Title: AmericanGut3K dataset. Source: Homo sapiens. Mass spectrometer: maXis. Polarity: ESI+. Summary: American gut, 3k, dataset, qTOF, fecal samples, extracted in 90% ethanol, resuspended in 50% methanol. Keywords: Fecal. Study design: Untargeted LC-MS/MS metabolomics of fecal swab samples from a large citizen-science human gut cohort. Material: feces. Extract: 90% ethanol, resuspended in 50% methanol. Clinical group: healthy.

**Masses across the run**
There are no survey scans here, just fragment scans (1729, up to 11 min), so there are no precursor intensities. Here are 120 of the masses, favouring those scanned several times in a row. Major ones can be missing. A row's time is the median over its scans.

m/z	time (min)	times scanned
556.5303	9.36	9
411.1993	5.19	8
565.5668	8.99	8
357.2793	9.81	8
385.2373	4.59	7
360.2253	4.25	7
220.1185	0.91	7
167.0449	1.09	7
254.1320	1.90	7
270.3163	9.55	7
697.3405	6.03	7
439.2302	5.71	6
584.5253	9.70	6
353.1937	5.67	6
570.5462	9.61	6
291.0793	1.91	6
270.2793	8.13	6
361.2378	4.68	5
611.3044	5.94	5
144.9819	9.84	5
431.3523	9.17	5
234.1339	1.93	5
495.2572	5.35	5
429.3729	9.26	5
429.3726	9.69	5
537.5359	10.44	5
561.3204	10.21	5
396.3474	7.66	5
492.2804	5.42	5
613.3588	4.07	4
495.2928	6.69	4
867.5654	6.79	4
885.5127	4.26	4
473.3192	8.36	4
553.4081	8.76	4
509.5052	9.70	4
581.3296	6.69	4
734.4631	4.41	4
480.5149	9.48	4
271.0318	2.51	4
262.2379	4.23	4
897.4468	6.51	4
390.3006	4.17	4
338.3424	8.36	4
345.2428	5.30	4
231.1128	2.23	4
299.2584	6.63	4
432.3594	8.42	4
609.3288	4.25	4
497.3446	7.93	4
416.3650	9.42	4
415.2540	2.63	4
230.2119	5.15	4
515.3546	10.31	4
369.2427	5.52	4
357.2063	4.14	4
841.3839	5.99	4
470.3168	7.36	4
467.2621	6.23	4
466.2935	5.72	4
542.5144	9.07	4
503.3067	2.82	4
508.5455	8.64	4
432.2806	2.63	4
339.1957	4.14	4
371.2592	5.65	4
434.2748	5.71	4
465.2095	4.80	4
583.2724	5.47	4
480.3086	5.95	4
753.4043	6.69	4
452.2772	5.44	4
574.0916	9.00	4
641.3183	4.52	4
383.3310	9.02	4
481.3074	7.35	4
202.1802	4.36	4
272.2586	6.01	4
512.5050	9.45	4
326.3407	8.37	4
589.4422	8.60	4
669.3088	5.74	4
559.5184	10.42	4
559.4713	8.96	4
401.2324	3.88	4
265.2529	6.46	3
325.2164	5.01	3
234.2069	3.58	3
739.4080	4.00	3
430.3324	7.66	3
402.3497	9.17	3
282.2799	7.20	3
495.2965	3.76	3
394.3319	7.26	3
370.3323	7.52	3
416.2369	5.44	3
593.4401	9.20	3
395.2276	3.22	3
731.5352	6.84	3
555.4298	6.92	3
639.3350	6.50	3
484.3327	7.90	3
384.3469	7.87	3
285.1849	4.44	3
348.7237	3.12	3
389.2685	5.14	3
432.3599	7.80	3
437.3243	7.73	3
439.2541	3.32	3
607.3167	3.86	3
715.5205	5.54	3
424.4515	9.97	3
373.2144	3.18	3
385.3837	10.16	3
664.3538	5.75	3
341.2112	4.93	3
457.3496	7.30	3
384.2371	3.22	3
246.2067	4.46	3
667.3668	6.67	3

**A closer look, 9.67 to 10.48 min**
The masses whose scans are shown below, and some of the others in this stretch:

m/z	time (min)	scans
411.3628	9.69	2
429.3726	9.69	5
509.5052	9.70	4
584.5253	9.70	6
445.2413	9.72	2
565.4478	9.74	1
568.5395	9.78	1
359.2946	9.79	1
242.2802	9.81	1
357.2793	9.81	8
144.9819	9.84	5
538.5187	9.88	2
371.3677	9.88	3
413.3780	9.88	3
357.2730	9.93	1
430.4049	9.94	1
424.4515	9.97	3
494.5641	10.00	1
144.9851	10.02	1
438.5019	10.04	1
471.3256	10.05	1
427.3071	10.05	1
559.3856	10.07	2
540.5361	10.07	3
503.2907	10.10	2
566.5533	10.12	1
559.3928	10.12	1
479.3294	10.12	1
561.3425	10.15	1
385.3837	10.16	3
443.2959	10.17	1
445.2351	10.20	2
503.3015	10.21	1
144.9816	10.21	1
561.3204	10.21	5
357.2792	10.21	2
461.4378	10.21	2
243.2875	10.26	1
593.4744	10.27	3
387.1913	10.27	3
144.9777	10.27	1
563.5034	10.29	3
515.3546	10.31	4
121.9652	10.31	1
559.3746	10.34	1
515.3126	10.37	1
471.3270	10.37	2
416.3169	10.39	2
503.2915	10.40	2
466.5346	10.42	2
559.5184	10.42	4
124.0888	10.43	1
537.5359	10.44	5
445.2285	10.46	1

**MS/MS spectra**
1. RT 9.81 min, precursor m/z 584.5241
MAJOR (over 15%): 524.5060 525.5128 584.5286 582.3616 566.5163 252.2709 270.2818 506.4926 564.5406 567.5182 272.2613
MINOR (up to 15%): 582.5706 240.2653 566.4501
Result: Ion formula probably C35H70NO5+. Confidence 0.84.
Annotated peaks:
506.4926: C33H64NO2+
524.5060: C33H66NO3+
566.5163: C35H68NO4+
584.5286: C35H70NO5+ (precursor)

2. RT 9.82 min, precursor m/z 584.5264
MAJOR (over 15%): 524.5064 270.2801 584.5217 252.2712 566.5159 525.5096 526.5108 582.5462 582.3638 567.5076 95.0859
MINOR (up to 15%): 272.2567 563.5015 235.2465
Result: Ion formula probably C35H70NO5+.

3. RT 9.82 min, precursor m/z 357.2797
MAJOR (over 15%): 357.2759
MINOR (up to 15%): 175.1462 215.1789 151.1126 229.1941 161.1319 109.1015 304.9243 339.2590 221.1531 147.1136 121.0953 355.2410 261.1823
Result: Ion formula probably C24H37O2+.

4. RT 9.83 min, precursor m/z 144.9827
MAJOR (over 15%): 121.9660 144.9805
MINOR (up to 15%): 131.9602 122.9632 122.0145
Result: Likely inorganic or metal-containing ion. Confidence 0.80.

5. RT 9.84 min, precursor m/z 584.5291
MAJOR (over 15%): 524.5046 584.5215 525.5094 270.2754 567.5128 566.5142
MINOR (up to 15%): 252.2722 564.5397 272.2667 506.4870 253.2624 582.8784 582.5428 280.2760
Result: Precursor loses C2H4O2 to 524.5046. No formula scored well. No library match.

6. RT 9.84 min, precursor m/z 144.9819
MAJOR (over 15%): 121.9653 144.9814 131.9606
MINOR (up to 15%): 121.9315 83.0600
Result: Likely inorganic or metal-containing ion. Confidence 0.80.

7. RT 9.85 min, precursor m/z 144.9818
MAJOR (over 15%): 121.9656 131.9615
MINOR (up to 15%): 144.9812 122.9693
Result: Likely inorganic or metal-containing ion. Confidence 0.80.

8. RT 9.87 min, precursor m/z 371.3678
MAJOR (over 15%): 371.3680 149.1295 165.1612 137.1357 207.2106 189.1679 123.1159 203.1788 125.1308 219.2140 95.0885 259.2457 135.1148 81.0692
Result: Ion formula probably C27H47+. Much of the strong signal is not assigned to this ion.

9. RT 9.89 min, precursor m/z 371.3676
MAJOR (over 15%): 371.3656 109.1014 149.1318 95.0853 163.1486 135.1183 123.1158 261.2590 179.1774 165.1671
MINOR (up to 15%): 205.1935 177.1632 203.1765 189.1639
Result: Composition C27H47+; not identified further. Confidence 0.99. Class: Steroids and steroid derivatives.
Annotated peaks:
95.0853: C7H11+
109.1014: C8H13+
123.1158: C9H15+
149.1318: C11H17+
163.1486: C12H19+
177.1632: C13H21+
189.1639: C14H21+
205.1935: C15H25+
371.3656: C27H47+ (precursor)

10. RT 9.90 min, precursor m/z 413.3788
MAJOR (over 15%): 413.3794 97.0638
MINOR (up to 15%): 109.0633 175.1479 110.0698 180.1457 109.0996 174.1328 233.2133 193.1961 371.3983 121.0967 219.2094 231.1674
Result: Ion formula probably C29H49O+.

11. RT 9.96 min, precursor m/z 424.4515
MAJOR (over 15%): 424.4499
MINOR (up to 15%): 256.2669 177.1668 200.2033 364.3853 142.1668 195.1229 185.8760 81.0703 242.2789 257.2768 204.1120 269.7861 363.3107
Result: Ion formula probably C28H58NO+. A better scan would help confirm this.

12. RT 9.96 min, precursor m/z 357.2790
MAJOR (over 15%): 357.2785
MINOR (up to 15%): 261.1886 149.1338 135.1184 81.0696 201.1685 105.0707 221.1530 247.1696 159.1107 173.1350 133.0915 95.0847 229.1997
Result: Composition C24H37O2+; not identified further.

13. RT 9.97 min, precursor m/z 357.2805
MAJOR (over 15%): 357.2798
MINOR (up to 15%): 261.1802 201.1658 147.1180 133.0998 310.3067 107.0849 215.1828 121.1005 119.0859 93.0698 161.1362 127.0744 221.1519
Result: Ion formula probably C24H37O2+.

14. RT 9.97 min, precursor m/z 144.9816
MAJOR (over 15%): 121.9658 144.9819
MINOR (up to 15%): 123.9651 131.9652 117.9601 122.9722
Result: Likely inorganic or metal-containing ion. Confidence 0.80.

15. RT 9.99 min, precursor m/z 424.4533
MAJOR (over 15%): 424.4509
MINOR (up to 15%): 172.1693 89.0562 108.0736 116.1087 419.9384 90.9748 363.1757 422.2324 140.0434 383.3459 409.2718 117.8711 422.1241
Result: Ion formula probably C28H58NO+. A better scan would help confirm this.

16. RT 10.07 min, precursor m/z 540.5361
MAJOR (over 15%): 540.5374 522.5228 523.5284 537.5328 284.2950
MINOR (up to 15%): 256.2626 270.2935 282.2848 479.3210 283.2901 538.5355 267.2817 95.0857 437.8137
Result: A weak lead: Cer 34:0;O2, C34H69NO3, [M+H]+. Confidence 0.58.
Annotated peaks:
95.0857: C7H11+
256.2626: C16H34NO+
284.2950: C18H38NO+
522.5228: C34H68NO2+

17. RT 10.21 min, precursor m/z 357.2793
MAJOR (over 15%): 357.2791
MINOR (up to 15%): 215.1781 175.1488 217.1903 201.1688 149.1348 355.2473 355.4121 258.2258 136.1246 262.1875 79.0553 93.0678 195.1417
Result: Ion formula probably C24H37O2+.

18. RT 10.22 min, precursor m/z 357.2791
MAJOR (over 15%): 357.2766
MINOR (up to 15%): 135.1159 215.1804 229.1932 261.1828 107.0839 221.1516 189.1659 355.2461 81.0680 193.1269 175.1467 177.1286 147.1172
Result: Composition C24H37O2+; not identified further. A better scan would help confirm this.

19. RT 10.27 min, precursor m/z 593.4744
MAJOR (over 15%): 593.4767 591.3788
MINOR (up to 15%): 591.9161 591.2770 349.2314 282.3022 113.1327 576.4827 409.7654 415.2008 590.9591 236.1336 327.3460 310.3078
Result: Ion formula probably C36H65O6+. A better scan would help confirm this.

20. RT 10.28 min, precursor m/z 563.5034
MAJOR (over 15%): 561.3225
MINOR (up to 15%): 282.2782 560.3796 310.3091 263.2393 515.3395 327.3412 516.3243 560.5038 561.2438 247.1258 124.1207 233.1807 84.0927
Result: Composition C36H67O4+; not identified further. A better scan would help confirm this. Much of the strong signal is not assigned to this ion.

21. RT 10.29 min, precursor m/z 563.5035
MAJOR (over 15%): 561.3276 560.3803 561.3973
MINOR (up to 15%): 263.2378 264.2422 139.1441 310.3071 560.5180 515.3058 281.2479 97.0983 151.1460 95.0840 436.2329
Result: Ion formula probably C36H67O4+. Much of the strong signal is not assigned to this ion.

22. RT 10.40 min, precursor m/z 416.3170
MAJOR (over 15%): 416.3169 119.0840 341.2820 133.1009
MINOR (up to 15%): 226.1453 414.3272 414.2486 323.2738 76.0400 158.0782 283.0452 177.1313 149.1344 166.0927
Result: Composition C26H42NO3+; not identified further.

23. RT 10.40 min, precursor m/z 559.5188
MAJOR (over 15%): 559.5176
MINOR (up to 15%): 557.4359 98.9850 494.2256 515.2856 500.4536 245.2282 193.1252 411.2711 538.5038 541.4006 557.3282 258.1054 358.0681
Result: Ion formula probably C34H68N2NaO2+. Another ion of the same compound would help confirm this.

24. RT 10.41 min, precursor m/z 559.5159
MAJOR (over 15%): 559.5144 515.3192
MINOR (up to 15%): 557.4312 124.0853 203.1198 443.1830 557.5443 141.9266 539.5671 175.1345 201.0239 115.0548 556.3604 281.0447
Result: Ion formula probably C34H68N2NaO2+. Another ion of the same compound would help confirm this.

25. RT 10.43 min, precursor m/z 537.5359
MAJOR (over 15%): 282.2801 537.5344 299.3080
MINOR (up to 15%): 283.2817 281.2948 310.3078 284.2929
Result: Tentatively N-[2-(hexadecanoylamino)ethyl]hexadecanamide, CCCCCCCCCCCCCCCC(=O)NCCNC(=O)CCCCCCCCCCCCCCC or a related isomer (C34H68N2O2, [M+H]+). Confidence 0.59. Class: Fatty Acyls. A better scan would help confirm this.
Annotated peaks:
281.2948: C18H37N2+
282.2801: C18H36NO+
537.5344: C34H69N2O2+ (precursor)

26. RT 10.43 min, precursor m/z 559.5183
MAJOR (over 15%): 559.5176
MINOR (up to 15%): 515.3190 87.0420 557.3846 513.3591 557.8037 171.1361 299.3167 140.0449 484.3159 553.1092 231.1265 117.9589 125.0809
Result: Elutes with scan 25, and together they fit one molecule, C34H68N2O2, as [M+H]+ there and [M+Na]+ here. That would make the ion C34H68N2NaO2+.

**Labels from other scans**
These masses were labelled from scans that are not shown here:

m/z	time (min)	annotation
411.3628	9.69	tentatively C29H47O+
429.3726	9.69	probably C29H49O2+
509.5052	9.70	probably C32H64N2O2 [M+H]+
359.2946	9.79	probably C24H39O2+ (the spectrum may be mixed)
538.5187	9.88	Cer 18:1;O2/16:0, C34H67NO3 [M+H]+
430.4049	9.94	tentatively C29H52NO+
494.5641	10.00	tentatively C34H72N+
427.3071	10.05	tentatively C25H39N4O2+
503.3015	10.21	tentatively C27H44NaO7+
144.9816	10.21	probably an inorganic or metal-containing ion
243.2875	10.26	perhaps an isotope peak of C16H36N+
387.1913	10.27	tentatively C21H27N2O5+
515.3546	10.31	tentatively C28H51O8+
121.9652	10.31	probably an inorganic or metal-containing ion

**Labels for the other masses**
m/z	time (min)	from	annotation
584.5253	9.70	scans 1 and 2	tentatively C35H70NO5+
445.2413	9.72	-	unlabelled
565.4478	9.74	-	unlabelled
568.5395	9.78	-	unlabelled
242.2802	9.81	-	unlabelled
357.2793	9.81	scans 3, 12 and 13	tentatively C24H37O2+
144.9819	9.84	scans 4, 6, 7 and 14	probably an inorganic or metal-containing ion
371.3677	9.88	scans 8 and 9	tentatively C27H47+ (the spectrum may be mixed)
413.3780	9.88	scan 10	tentatively C29H49O+
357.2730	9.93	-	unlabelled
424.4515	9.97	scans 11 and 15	tentatively C28H58NO+
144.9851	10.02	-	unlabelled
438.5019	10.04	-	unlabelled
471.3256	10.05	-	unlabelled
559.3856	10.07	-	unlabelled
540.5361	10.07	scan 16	tentatively Cer 34:0;O2, C34H69NO3 [M+H]+
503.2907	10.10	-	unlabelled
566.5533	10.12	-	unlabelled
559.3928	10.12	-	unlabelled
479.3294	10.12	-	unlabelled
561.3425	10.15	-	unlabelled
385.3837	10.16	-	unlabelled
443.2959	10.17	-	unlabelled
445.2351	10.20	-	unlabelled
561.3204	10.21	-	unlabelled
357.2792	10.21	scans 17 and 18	tentatively C24H37O2+
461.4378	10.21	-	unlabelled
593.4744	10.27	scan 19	tentatively C36H65O6+
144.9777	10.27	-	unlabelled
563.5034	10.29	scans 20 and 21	probably C36H67O4+ (the spectrum may be mixed)
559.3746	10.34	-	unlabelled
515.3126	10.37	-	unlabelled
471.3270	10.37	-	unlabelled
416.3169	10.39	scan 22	probably C26H42NO3+
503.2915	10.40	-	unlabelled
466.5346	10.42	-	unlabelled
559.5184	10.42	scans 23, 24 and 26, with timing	probably [M+Na]+ of the molecule that gives 537.5359 (tentatively N-[2-(hexadecanoylamino)ethyl]hexadecanamide or an isomer), usually a lab contaminant
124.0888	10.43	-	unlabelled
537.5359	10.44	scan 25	tentatively N-[2-(hexadecanoylamino)ethyl]hexadecanamide or an isomer, C34H68N2O2 [M+H]+, usually a lab contaminant
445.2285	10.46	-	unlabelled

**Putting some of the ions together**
- At 10.44 min, 2 masses probably come from one molecule, tentatively N-[2-(hexadecanoylamino)ethyl]hexadecanamide or an isomer (C34H68N2O2), usually a lab contaminant: 537.5359 [M+H]+ and 559.5184 [M+Na]+.